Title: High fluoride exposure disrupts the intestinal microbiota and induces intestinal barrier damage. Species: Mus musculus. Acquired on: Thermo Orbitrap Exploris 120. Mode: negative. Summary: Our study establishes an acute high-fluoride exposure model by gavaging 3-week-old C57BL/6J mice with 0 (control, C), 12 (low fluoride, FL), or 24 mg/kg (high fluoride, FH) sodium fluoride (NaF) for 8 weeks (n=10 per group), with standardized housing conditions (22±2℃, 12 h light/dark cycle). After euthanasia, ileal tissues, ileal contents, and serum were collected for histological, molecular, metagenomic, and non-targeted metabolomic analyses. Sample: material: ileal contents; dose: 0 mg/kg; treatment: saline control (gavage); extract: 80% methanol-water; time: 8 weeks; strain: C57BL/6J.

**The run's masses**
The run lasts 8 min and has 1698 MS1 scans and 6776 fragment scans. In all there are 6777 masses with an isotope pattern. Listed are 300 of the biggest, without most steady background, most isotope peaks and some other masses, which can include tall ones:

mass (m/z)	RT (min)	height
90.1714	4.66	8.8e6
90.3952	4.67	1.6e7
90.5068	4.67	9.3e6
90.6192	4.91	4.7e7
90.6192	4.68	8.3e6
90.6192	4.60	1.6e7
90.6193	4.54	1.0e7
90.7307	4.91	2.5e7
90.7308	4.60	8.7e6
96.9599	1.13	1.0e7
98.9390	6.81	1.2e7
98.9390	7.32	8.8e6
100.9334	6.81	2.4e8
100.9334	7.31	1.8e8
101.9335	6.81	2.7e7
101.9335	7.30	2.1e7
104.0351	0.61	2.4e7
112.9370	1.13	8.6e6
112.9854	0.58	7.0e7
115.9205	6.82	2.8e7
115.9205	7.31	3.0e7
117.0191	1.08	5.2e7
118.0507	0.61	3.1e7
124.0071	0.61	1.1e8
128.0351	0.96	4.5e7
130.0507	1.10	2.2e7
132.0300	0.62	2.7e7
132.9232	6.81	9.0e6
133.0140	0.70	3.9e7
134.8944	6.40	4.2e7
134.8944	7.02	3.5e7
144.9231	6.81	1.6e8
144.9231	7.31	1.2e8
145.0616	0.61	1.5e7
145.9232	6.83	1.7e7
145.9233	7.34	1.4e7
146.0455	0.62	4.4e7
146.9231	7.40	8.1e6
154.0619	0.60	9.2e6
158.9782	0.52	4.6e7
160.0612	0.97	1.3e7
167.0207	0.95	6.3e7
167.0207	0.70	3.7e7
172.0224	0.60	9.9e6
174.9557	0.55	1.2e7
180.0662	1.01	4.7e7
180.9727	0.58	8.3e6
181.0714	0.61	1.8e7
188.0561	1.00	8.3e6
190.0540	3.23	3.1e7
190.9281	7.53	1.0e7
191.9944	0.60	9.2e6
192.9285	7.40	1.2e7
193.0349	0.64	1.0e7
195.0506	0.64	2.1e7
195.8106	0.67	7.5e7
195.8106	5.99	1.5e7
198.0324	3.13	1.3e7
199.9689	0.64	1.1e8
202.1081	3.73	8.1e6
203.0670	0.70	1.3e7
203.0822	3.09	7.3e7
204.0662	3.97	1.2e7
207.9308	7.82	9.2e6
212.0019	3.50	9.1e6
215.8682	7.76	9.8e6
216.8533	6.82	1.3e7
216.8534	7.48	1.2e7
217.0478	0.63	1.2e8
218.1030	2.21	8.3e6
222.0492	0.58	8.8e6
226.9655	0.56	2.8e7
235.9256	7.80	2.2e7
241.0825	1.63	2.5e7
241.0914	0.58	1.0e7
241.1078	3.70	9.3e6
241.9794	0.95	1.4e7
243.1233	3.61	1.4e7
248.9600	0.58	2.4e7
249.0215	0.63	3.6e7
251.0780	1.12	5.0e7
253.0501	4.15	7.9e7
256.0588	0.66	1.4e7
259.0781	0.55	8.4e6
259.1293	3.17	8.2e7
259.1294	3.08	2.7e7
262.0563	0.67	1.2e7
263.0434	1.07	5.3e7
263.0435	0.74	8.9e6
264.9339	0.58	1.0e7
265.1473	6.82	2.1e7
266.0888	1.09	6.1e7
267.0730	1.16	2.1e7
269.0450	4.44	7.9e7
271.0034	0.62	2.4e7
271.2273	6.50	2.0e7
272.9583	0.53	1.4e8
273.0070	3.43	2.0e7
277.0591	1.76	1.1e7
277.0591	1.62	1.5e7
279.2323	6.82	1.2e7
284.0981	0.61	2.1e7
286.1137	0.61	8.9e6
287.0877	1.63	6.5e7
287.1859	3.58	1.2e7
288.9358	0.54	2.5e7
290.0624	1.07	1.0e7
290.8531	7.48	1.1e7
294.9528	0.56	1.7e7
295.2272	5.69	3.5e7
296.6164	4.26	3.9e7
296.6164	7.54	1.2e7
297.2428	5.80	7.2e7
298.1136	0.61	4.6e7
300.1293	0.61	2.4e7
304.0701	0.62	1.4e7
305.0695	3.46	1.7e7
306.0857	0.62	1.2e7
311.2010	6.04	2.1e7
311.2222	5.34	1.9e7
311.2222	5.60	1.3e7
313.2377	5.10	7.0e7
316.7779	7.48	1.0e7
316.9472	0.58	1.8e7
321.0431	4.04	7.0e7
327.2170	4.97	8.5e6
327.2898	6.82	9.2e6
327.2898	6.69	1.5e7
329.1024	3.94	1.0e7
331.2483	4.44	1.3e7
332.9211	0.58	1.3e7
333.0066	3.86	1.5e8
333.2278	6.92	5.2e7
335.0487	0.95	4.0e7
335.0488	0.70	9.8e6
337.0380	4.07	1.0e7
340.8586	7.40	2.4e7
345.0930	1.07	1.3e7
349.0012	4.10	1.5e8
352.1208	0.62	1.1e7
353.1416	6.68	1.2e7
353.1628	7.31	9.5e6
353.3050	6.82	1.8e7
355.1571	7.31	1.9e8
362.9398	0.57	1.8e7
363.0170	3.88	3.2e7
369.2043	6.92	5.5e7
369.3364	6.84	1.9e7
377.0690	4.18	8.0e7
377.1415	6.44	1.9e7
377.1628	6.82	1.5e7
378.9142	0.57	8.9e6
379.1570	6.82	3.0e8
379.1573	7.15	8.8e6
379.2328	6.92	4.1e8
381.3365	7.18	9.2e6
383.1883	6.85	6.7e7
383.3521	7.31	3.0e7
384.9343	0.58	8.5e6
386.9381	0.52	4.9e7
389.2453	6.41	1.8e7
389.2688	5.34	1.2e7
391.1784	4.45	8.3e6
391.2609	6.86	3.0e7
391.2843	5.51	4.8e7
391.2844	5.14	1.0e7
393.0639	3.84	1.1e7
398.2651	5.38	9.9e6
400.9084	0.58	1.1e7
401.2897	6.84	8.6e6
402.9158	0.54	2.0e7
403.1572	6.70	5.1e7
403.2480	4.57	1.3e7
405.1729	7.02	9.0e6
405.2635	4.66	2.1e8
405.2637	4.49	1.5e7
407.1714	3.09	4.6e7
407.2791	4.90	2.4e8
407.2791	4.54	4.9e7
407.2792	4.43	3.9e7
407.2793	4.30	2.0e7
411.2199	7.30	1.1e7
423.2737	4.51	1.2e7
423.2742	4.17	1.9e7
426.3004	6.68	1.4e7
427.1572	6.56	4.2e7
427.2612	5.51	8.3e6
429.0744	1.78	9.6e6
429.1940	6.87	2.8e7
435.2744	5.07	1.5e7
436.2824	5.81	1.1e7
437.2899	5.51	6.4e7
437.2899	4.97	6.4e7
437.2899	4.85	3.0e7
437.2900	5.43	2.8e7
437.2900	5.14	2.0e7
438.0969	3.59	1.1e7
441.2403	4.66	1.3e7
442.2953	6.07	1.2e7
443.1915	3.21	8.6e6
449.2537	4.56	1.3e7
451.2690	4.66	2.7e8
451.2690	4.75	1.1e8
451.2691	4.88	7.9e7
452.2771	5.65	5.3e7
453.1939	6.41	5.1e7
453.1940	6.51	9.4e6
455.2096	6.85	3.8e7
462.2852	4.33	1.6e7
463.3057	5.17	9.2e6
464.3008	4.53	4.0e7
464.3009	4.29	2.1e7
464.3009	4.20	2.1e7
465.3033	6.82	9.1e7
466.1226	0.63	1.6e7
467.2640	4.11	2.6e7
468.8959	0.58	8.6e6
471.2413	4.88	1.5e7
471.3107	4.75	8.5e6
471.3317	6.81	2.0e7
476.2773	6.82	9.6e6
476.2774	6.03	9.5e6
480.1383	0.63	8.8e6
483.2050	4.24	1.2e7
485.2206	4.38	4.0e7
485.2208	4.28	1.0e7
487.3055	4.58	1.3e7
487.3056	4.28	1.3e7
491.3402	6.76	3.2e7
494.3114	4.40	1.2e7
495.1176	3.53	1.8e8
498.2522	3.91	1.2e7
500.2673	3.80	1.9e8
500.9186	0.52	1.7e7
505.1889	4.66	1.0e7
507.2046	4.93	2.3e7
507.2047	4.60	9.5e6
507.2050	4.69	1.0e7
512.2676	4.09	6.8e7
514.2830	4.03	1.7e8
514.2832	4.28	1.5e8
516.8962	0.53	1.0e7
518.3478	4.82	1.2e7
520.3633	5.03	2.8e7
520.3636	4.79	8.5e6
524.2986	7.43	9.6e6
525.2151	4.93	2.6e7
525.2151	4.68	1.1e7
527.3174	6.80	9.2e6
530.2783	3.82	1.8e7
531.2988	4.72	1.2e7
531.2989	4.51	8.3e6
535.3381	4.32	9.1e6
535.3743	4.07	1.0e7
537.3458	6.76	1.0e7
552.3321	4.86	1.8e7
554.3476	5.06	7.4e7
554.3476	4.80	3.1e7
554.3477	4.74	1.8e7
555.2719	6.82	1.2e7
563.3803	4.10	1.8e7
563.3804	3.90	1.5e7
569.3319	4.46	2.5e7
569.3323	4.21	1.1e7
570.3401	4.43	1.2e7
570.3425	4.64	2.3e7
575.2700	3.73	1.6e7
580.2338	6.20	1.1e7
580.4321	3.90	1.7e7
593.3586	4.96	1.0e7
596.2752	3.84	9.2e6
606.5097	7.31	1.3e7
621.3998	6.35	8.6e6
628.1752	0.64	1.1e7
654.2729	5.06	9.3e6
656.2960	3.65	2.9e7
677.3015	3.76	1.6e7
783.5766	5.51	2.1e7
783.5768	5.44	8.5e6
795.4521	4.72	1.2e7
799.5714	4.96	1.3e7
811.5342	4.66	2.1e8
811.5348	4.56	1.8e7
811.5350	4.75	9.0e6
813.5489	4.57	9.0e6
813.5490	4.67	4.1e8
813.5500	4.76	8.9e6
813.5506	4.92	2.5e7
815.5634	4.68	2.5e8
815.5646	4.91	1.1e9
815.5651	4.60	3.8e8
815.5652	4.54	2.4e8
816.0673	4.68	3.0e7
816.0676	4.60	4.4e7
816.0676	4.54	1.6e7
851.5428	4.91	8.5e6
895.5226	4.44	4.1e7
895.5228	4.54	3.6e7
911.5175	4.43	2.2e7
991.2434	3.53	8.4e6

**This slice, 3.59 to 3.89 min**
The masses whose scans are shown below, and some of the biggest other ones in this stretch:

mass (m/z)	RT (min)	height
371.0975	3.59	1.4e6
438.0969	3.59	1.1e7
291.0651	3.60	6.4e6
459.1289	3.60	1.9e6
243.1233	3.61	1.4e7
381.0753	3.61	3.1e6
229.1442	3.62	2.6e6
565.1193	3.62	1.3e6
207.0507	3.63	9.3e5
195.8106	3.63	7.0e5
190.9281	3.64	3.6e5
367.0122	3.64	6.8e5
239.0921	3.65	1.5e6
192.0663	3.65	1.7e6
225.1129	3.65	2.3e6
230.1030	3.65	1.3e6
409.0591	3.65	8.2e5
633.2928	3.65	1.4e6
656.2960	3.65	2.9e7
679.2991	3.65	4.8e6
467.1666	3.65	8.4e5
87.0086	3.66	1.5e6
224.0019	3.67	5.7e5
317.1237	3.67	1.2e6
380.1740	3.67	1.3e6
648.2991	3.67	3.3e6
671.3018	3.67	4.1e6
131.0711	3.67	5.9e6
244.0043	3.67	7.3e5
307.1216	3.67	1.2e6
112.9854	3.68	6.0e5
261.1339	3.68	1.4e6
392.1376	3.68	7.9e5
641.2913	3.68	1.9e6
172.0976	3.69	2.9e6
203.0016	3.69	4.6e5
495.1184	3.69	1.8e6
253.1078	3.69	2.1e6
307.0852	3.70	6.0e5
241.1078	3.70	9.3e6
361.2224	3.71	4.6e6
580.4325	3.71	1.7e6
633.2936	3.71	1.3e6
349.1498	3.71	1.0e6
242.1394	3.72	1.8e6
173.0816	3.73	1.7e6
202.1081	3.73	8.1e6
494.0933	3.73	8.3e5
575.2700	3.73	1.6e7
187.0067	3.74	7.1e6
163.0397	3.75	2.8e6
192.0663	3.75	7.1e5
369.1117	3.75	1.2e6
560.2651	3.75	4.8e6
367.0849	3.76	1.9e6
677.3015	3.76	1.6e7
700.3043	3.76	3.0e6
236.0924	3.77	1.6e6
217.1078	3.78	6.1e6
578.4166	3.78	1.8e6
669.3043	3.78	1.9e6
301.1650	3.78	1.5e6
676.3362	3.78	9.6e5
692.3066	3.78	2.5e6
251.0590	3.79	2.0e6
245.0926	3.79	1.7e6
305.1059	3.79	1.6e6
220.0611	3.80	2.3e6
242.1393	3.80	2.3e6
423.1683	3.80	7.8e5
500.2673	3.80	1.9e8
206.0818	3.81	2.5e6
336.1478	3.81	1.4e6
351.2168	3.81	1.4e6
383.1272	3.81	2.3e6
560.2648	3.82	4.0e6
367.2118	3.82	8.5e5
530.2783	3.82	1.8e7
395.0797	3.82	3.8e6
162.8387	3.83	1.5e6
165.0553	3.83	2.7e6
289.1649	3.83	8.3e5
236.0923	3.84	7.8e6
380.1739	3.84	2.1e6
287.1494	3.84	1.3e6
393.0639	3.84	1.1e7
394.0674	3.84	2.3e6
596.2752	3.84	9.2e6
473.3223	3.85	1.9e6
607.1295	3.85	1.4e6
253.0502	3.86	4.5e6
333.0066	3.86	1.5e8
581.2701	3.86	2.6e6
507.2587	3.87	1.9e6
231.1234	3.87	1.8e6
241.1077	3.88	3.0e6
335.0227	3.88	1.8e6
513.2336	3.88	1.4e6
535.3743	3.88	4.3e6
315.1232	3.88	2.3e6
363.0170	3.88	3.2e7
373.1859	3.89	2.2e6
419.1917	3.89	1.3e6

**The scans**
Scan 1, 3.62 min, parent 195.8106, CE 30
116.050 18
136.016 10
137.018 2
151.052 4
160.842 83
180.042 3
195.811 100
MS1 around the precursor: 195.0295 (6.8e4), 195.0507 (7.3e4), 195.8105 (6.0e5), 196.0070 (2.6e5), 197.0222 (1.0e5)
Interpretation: Likely inorganic or metal-containing ion. A better scan would help confirm this.

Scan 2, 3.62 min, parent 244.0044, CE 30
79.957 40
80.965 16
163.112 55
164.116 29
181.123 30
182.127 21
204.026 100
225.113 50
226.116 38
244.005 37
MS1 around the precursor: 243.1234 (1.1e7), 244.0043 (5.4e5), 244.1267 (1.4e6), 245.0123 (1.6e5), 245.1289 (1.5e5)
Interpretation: Unknown. The spectrum may be mixed.

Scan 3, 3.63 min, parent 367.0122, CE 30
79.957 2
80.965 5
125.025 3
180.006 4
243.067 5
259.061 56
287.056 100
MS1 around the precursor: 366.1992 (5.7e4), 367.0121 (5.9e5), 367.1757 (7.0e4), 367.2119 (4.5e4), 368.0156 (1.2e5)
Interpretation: C15H11O9S-; most likely C15H12O9S as [M-H]-. No structure assigned.
Peak formulas, by exact mass: 80.965: HO3S- | 259.061: C14H11O5- | 287.056: C15H11O6- loss of SO3

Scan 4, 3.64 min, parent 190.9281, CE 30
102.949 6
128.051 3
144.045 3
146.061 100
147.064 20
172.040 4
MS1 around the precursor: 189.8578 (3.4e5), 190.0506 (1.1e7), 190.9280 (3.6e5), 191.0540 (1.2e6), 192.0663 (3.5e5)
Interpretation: Likely inorganic or metal-containing ion. A better scan would help confirm this. The spectrum may be mixed.

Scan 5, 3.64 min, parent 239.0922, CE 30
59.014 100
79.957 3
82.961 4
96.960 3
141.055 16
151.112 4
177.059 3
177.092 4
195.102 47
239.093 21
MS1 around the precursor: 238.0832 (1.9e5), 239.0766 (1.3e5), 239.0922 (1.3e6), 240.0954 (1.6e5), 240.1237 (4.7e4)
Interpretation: C12H15O5-; most likely C12H16O5 as [M-H]-. No structure assigned.
Peak formulas, by exact mass: 59.014: C2H3O2- | 141.055: C7H9O3- loss of C5H6O2 | 177.092: C11H13O2- loss of CH2O3 | 195.102: C11H15O3- loss of CO2 | 239.093: C12H15O5- precursor
Structure candidates for C12H16O5 [M-H]-, most likely first: O=C(O)CC=CCC1C(=O)CCC1CC(=O)O (in silico), p=12% | 2-carboxyethyl-5-furanpentanoic acid, O=C(O)CCCCc1ccc(CCC(=O)O)o1, p=7% | O=C(O)CC1CCC2OC3CC2(CCC3=O)O1, p=7% | O=C(O)CC1CCC2OC3CC2(CC2OC23)O1, p=5% | 3-methyl-5-carboxypropyl-2-furanpropanoic acid, Cc1cc(CCCC(=O)O)oc1CCC(=O)O, p=3% | not listed, p=66%

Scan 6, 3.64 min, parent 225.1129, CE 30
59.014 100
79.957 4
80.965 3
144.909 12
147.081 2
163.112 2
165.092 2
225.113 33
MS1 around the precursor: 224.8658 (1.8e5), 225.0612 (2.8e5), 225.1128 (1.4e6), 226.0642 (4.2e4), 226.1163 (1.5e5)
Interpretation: Ion formula C12H17O4-; adduct and structure open.
Peak formulas, by exact mass: 59.014: C2H3O2- | 225.113: C12H17O4- precursor

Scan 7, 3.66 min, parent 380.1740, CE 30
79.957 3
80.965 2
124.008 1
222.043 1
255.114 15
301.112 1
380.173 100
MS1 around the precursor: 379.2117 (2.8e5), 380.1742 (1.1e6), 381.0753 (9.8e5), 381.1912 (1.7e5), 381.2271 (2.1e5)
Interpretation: Candidate ion formulas, none certain: C16H30NO7S- 0.34.

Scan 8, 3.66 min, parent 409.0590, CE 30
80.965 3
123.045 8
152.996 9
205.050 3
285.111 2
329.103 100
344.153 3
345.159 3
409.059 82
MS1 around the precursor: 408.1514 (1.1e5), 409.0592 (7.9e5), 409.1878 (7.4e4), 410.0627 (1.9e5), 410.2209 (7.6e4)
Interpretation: C18H17O9S-; most likely C18H18O9S as [M-H]-. No structure assigned.
Peak formulas, by exact mass: 123.045: C7H7O2- | 329.103: C18H17O6- loss of SO3 | 409.059: C18H17O9S- precursor

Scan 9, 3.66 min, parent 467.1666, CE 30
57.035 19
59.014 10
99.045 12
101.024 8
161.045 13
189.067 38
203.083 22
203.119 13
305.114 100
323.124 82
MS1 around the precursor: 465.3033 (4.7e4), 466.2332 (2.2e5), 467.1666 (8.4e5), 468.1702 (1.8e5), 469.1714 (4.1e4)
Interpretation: Candidate ion formulas, none certain: C21H27N2O10- 0.63; C22H31N2O5S2- 0.27. Top candidate: [M-H]- of C21H28N2O10. If C21H27N2O10-: fragment formulas: 323.124 C15H19N2O6-, 305.114 C15H17N2O5-, 203.119 C12H15N2O-, 203.083 C11H11N2O2-, 189.067 C10H9N2O2-, 161.045 C6H9O5-, 101.024 C4H5O3-, 99.045 C5H7O2-, 59.014 C2H3O2-, 57.035 C3H5O-. Losses from the precursor: C6H10O5 to 305.114.

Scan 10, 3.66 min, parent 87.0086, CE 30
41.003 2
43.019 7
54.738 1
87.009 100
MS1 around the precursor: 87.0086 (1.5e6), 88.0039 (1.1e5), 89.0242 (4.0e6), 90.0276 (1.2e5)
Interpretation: Ion formula C3H3O3-; adduct and structure open.
Peak formulas, by exact mass: 41.003: C2HO- loss of CH2O2 | 43.019: C2H3O- loss of CO2 | 87.009: C3H3O3- precursor

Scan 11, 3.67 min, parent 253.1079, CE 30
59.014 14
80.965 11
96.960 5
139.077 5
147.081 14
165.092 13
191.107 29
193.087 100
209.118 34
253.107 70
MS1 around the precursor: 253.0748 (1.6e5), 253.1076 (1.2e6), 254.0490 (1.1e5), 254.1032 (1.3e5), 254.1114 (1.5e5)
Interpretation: Ion formula C13H17O5-; adduct and structure open.
Peak formulas, by exact mass: 59.014: C2H3O2- | 139.077: C8H11O2- | 147.081: C10H11O- | 165.092: C10H13O2- loss of C3H4O3 | 191.107: C12H15O2- loss of CH2O3 | 193.087: C11H13O3- loss of C2H4O2 | 209.118: C12H17O3- loss of CO2 | 253.107: C13H17O5- precursor

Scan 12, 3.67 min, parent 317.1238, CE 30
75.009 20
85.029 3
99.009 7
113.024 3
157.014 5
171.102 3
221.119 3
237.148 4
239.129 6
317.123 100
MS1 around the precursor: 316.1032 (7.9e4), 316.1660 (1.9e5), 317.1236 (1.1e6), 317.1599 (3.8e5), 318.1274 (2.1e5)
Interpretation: C14H21O8-; most likely C14H22O8 as [M-H]-. No structure assigned.
Peak formulas, by exact mass: 75.009: C2H3O3- | 85.029: C4H5O2- | 99.009: C4H3O3- | 113.024: C5H5O3- | 157.014: C6H5O5- | 171.102: C9H15O3- | 221.119: C13H17O3- loss of CH4O5 | 239.129: C13H19O4- loss of CH2O4 | 317.123: C14H21O8- precursor

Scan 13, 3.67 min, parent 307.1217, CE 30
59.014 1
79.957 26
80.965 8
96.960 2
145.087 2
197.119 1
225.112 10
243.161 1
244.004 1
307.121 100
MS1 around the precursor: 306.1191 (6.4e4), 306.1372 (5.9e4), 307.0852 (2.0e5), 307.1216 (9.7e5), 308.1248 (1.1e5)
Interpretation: C13H23O6S-; most likely C13H24O6S as [M-H]-. No structure assigned.
Peak formulas, by exact mass: 80.965: HO3S- | 96.960: HO4S- | 145.087: C7H13O3- | 197.119: C11H17O3- | 225.112: C12H17O4- | 307.121: C13H23O6S- precursor

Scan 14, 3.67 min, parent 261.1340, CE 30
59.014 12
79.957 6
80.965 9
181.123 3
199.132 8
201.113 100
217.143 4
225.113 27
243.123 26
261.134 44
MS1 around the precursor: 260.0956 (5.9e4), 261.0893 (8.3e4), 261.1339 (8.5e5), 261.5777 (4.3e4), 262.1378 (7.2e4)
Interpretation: Ion formula C12H21O6-; adduct and structure open.
Peak formulas, by exact mass: 59.014: C2H3O2- | 201.113: C10H17O4- loss of C2H4O2 | 217.143: C11H21O4- loss of CO2 | 225.113: C12H17O4- loss of 2 H2O | 243.123: C12H19O5- loss of H2O | 261.134: C12H21O6- precursor

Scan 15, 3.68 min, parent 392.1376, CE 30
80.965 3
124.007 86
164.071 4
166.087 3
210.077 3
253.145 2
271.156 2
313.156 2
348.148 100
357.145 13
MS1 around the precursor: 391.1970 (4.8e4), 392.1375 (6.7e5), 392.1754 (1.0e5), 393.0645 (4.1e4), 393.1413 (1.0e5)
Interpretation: Ion formula probably C16H26NO8S-.
Peak formulas, by exact mass: 124.007: C2H6NO3S- | 348.148: C15H26NO6S- loss of CO2

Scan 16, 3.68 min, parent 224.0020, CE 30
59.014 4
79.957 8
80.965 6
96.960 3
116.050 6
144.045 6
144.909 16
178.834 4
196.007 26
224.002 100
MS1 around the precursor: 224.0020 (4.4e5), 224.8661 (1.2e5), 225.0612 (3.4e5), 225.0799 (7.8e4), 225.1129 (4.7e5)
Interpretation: C9H6NO4S-; most likely C9H7NO4S as [M-H]-. No structure assigned. Class: Indoles and derivatives.
Peak formulas, by exact mass: 80.965: HO3S- | 96.960: HO4S- | 116.050: C8H6N- | 144.045: C9H6NO- loss of SO3 | 196.007: C8H6NO3S- loss of CO | 224.002: C9H6NO4S- precursor
Structure candidates for C9H7NO4S [M-H]-, most likely first: 3-formyl-1H-indole-2-sulfonic acid, O=Cc1c(S(=O)(=O)O)[nH]c2ccccc12, p=5% | 3-formyl-1H-indole-5-sulfonic acid, O=Cc1c[nH]c2ccc(S(=O)(=O)O)cc12, p=5% | 2-formyl-1H-indole-3-sulfonic acid, O=Cc1[nH]c2ccccc2c1S(=O)(=O)O, p=4% | not listed, p=86%

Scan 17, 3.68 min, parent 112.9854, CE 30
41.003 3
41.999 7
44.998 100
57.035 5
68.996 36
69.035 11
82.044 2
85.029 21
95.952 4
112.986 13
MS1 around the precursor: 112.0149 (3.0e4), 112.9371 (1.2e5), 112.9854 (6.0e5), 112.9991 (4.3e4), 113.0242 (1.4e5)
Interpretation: C2F3O2-; most likely C2HF3O2 as [M-H]-. No structure assigned. Some main peaks are unassigned, so the spectrum may be mixed.

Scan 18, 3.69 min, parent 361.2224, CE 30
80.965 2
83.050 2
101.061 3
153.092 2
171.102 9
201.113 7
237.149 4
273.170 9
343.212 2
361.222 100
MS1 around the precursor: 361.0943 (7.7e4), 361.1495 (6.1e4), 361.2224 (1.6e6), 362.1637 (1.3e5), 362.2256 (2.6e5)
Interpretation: C18H33O7-; most likely C18H34O7 as [M-H]-. No structure assigned.
Peak formulas, by exact mass: 83.050: C5H7O- | 101.061: C5H9O2- | 153.092: C9H13O2- | 171.102: C9H15O3- | 201.113: C10H17O4- | 273.170: C14H25O5- loss of C4H8O2 | 343.212: C18H31O6- loss of H2O | 361.222: C18H33O7- precursor

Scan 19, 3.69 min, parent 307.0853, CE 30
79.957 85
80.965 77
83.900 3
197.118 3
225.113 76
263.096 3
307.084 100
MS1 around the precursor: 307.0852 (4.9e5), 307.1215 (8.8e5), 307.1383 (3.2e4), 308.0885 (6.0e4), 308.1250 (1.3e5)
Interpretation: Ion formula C12H19O7S-; adduct and structure open.
Peak formulas, by exact mass: 80.965: HO3S- | 225.113: C12H17O4- loss of H2O3S | 307.084: C12H19O7S- precursor

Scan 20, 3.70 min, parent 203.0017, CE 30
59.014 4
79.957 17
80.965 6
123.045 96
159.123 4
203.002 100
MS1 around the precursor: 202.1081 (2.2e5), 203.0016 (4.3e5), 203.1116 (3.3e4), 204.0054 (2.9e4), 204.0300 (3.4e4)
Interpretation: C7H7O5S-; most likely C7H8O5S as [M-H]-. No structure assigned. Class: Organic sulfuric acids and derivatives.
Peak formulas, by exact mass: 59.014: C2H3O2- | 80.965: HO3S- | 123.045: C7H7O2- loss of SO3 | 203.002: C7H7O5S- precursor

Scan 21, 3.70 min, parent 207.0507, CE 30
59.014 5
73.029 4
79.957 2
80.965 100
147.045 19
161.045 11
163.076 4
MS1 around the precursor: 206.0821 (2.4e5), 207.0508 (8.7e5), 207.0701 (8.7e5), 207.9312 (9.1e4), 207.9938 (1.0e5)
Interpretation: Ion formula C7H11O7-; adduct and structure open. A better scan would help confirm this. Some main peaks are unassigned, so the spectrum may be mixed. The spectrum may be mixed.

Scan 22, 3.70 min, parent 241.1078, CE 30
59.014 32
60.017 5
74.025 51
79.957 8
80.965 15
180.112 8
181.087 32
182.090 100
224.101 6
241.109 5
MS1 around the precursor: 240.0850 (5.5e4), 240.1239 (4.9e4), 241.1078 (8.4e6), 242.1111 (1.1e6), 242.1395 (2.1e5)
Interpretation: Ion formula probably C12H17O5-. Some main peaks are unassigned, so the spectrum may be mixed.

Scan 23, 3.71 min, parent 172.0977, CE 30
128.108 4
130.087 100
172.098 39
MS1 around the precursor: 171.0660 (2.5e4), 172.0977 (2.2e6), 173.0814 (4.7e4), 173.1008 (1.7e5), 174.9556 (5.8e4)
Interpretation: Tentatively N-acetyl-l-leucine, CC(=O)NC(CC(C)C)C(=O)O or a related isomer (C8H15NO3, [M-H]-). Class: Carboxylic acids and derivatives.
Peak formulas, by exact mass: 130.087: C6H12NO2- loss of C2H2O | 172.098: C8H14NO3- precursor

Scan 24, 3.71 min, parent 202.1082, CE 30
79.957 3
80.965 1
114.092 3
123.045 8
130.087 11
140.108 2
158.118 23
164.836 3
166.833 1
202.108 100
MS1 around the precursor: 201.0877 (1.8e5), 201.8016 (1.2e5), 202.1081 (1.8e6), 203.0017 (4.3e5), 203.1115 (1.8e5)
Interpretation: C9H16NO4-; most likely C9H17NO4 as [M-H]-. No structure assigned. Class: Carboxylic acids and derivatives.
Peak formulas, by exact mass: 114.092: C6H12NO- loss of C3H4O3 | 123.045: C7H7O2- | 130.087: C6H12NO2- loss of C3H4O2 | 140.108: C8H14NO- loss of CH2O3 | 158.118: C8H16NO2- loss of CO2 | 202.108: C9H16NO4- precursor
Structure candidates for C9H17NO4 [M-H]-, most likely first: N-Lactoyl-leucine (N-Lac-Leu), CC(C)CC(NC(=O)C(C)O)C(=O)O, p=23% | N-Lactoyl-isoleucine (N-Lac-Ile), CCC(C)C(NC(=O)C(C)O)C(=O)O (in silico), p=4% | not listed, p=73%

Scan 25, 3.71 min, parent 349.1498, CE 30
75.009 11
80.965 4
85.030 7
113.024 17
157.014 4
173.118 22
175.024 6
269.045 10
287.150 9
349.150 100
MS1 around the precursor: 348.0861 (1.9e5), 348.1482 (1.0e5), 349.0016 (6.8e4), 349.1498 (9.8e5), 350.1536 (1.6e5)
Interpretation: Ion formula C15H25O9-; adduct and structure open.
Peak formulas, by exact mass: 75.009: C2H3O3- | 85.030: C4H5O2- | 113.024: C5H5O3- | 157.014: C6H5O5- | 173.118: C9H17O3- | 175.024: C6H7O6- | 287.150: C14H23O6- loss of CH2O3 | 349.150: C15H25O9- precursor

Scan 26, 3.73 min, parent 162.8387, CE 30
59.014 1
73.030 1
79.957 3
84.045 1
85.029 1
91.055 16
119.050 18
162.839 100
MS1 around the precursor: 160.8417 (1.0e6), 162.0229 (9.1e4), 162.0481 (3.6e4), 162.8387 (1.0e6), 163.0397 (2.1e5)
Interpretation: Unassigned.

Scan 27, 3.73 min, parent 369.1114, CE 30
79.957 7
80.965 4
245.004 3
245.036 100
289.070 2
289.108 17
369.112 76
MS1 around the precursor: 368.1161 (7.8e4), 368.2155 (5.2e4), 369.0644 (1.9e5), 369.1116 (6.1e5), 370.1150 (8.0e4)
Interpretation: Candidate ion formulas, none certain: C16H21N2O6S- 0.19.

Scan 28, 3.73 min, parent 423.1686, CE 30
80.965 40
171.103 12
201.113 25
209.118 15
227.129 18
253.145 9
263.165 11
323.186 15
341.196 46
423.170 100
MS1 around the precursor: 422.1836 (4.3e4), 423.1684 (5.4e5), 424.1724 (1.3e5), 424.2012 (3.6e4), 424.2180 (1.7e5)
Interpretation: Candidate ion formulas, none certain: C18H31O9S- 0.53. If C18H31O9S-: fragment formulas: 341.196 C18H29O6-, 323.186 C18H27O5-, 263.165 C16H23O3-, 253.145 C14H21O4-, 227.129 C12H19O4-, 209.118 C12H17O3-, 201.113 C10H17O4-, 171.103 C9H15O3-, 80.965 HO3S-.

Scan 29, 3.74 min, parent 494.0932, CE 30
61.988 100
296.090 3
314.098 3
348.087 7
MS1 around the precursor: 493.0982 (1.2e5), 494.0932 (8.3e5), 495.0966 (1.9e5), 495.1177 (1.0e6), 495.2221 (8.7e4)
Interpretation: No annotation.

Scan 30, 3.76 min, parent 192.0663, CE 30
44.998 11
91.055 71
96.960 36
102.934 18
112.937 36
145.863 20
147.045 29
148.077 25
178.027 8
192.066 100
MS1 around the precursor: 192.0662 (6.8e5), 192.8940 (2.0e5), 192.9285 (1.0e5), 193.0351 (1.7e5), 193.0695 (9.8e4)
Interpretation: [M-H]- of C10H11NO3; best candidate, uncertain: N-Formyl-phenylalanine, O=CNC(Cc1ccccc1)C(=O)O.
Peak formulas, by exact mass: 44.998: CHO2- | 91.055: C7H7- | 147.045: C9H7O2- loss of CH3NO | 148.077: C9H10NO- loss of CO2 | 192.066: C10H10NO3- precursor
Structure candidates for C10H11NO3 [M-H]-, most likely first: N-Formyl-phenylalanine, O=CNC(Cc1ccccc1)C(=O)O, p=60% | 2-(2-formamidoethyl)benzoic acid, O=CNCCc1ccccc1C(=O)O, p=5% | (1-formamido-2-phenylethyl) formate, O=CNC(Cc1ccccc1)OC=O, p=5% | not listed, p=30%

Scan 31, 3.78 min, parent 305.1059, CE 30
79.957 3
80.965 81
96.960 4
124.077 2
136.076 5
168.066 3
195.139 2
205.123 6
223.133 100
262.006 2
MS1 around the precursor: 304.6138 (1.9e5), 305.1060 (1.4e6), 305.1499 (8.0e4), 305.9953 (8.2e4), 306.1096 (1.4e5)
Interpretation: Ion formula probably C13H21O6S-.
Peak formulas, by exact mass: 80.965: HO3S- | 96.960: HO4S- | 205.123: C13H17O2- | 223.133: C13H19O3- loss of H2O3S

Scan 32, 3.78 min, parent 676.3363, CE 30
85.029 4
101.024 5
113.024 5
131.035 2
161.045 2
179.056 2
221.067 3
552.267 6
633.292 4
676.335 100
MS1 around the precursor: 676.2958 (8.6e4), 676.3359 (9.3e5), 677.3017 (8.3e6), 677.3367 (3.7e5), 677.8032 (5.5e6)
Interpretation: No annotation.

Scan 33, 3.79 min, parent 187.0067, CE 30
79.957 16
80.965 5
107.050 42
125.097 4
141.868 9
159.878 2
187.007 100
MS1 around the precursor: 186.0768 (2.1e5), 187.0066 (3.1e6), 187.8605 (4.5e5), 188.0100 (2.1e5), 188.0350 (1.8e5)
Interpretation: [M-H]- of C7H8O4S, probably p-Cresol sulfate, Cc1ccc(OS(=O)(=O)O)cc1. Class: Organic sulfuric acids and derivatives.
Peak formulas, by exact mass: 80.965: HO3S- | 107.050: C7H7O- loss of SO3 | 187.007: C7H7O4S- precursor
Structure candidates for C7H8O4S [M-H]-, most likely first: p-Cresol sulfate, Cc1ccc(OS(=O)(=O)O)cc1, p=72% | o-cresol sulfate, Cc1ccccc1OS(=O)(=O)O, p=5% | not listed, p=23%

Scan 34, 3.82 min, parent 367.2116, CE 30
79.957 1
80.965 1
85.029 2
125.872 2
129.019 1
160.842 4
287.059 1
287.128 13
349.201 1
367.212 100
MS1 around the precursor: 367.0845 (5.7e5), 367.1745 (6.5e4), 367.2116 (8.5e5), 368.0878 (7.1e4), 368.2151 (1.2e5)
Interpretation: Ion formula probably C20H31O6-. This ion alone may not settle the call.
Peak formulas, by exact mass: 85.029: C4H5O2- | 129.019: C5H5O4- | 287.128: C17H19O4- | 349.201: C20H29O5- loss of H2O | 367.212: C20H31O6- precursor

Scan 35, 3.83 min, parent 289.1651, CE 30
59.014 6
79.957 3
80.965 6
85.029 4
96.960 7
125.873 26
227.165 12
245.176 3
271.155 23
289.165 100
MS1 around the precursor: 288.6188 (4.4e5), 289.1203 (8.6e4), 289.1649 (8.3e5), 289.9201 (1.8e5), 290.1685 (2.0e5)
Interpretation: Ion formula C14H25O6-; adduct and structure open. Class: Fatty Acyls.
Peak formulas, by exact mass: 59.014: C2H3O2- | 85.029: C4H5O2- | 227.165: C13H23O3- loss of CH2O3 | 271.155: C14H23O5- loss of H2O | 289.165: C14H25O6- precursor

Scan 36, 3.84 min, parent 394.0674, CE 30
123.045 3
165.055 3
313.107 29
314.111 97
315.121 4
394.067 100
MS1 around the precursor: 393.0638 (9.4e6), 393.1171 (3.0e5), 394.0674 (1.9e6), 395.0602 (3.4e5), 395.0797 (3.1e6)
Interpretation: Ion formula C18H17O8S-; adduct and structure open. The selected precursor is its M+1 isotope peak.

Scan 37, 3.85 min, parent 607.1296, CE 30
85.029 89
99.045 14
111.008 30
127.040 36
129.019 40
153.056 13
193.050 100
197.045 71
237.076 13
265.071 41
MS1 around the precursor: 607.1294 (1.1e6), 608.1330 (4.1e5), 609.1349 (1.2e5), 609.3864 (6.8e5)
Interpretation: C27H27O16-; most likely C27H28O16 as [M-H]-. No structure assigned.
Peak formulas, by exact mass: 85.029: C4H5O2- | 99.045: C5H7O2- | 111.008: C5H3O3- | 127.040: C6H7O3- | 129.019: C5H5O4- | 153.056: C8H9O3- | 193.050: C10H9O4- | 197.045: C9H9O5- | 237.076: C12H13O5- | 265.071: C13H13O6-

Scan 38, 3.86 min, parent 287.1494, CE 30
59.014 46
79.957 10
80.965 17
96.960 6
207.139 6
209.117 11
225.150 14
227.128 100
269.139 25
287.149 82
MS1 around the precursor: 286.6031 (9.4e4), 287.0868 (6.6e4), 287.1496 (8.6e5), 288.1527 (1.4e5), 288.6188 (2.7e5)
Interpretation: Ion formula C14H23O6-; adduct and structure open.
Peak formulas, by exact mass: 59.014: C2H3O2- | 207.139: C13H19O2- loss of CH4O4 | 209.117: C12H17O3- loss of C2H6O3 | 225.150: C13H21O3- loss of CH2O3 | 227.128: C12H19O4- loss of C2H4O2 | 269.139: C14H21O5- loss of H2O | 287.149: C14H23O6- precursor

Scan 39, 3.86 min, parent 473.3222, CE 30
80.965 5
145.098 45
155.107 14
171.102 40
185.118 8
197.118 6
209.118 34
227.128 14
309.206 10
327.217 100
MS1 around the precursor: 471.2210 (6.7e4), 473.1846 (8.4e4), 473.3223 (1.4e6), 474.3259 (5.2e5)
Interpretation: Formula only (level 4): ion C24H45N2O7-; adduct uncertain.
Peak formulas, by exact mass: 145.098: C6H13N2O2- | 155.107: C9H15O2- | 171.102: C9H15O3- | 185.118: C10H17O3- | 197.118: C11H17O3- | 209.118: C12H17O3- | 227.128: C12H19O4- | 309.206: C18H29O4- | 327.217: C18H31O5-

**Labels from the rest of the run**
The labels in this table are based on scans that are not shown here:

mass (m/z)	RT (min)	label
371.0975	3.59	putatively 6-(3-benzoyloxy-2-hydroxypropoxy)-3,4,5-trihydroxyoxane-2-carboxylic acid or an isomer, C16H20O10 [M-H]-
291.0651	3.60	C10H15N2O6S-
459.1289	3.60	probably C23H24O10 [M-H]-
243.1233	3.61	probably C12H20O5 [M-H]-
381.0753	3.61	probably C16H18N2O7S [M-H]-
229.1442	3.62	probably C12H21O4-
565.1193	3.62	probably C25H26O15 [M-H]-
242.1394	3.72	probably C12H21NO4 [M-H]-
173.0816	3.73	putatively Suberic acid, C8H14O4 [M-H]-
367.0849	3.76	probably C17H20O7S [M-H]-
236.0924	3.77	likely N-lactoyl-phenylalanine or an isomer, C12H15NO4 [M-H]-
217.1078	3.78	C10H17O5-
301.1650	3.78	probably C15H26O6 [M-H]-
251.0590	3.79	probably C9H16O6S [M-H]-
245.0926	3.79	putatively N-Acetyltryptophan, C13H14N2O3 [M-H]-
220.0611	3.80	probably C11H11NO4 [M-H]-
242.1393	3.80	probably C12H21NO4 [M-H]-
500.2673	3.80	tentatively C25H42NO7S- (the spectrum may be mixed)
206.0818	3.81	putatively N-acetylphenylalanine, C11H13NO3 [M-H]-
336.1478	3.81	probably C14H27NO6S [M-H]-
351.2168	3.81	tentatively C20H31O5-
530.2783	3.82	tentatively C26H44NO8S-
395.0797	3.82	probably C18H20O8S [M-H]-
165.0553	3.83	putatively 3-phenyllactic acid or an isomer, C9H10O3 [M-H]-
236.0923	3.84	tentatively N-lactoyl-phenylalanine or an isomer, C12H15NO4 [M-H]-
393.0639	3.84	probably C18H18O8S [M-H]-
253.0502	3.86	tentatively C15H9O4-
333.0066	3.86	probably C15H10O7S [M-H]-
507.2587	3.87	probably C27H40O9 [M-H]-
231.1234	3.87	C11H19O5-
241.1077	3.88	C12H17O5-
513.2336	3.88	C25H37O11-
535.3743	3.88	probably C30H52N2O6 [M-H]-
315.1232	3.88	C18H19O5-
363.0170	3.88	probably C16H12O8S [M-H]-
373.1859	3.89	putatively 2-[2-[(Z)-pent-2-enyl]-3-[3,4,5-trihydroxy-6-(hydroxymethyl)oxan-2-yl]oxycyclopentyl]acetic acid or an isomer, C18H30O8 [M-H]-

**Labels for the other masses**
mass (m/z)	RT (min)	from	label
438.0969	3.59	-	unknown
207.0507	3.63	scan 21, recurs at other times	probably C7H11O7- (the spectrum may be mixed) (perhaps background, or a peak's tail)
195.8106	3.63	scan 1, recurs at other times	probably an inorganic or metal-containing ion (perhaps background, or a peak's tail)
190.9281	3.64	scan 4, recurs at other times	probably an inorganic or metal-containing ion (perhaps background, or a peak's tail)
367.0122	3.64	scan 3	probably C15H12O9S [M-H]-
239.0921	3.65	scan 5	probably C12H16O5 [M-H]-
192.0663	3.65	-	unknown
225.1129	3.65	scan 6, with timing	C12H17O4-, probably an in-source fragment of the molecule that gives 307.1216 (C13H24O6S)
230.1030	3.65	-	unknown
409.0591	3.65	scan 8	probably C18H18O9S [M-H]-
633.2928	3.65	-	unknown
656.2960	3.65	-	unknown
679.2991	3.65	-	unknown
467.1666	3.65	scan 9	unknown
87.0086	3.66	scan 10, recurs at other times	C3H3O3- (perhaps background, or a peak's tail)
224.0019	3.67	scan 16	probably C9H7NO4S [M-H]-
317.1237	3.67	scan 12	probably C14H22O8 [M-H]-
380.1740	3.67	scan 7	unknown
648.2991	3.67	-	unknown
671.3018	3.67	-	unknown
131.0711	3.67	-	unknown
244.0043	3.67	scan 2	unknown
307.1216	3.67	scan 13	probably C13H24O6S [M-H]-
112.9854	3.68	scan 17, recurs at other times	probably C2HF3O2 [M-H]- (the spectrum may be mixed) (perhaps background, or a peak's tail)
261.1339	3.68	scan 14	C12H21O6-
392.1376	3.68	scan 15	tentatively C16H26NO8S-
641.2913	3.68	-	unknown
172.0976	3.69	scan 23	tentatively N-acetyl-l-leucine or an isomer, C8H15NO3 [M-H]-
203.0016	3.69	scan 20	probably C7H8O5S [M-H]-
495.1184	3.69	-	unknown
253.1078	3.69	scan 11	C13H17O5-
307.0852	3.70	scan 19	C12H19O7S-
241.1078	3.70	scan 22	tentatively C12H17O5- (the spectrum may be mixed)
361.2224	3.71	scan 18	probably C18H34O7 [M-H]-
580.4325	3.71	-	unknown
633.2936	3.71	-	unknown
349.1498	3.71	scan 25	C15H25O9-
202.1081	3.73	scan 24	probably C9H17NO4 [M-H]-
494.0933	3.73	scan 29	unknown
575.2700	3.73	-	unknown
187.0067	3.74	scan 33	likely p-Cresol sulfate, C7H8O4S [M-H]-
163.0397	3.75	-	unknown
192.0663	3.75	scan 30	tentatively N-Formyl-phenylalanine, C10H11NO3 [M-H]-
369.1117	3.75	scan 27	unknown
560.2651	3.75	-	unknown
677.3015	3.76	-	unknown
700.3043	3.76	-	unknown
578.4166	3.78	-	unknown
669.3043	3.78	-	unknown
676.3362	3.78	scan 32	unknown
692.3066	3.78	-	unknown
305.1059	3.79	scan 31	tentatively C13H21O6S-
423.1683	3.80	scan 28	unknown
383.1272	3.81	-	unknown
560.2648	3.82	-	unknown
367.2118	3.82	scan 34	tentatively C20H31O6-
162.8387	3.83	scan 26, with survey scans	probably an isotope peak of 160.8417
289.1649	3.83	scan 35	C14H25O6-
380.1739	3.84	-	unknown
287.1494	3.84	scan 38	C14H23O6-
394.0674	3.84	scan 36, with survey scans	probably an isotope peak of 393.0639
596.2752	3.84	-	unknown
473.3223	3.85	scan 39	C24H45N2O7-
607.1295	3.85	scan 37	probably C27H28O16 [M-H]-
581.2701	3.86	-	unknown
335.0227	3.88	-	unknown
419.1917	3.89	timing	probably [M+HCOO]- of the molecule that gives 373.1859 (C18H30O8)

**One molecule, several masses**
- At 3.67 min, 2 masses probably come from one molecule, C13H24O6S: 307.1216 [M-H]- and 225.1129 fragment.
- At 3.89 min, 2 masses probably come from one molecule, putatively 2-[2-[(Z)-pent-2-enyl]-3-[3,4,5-trihydroxy-6-(hydroxymethyl)oxan-2-yl]oxycyclopentyl]acetic acid or an isomer (C18H30O8): 373.1859 [M-H]- and 419.1917 [M+HCOO]-.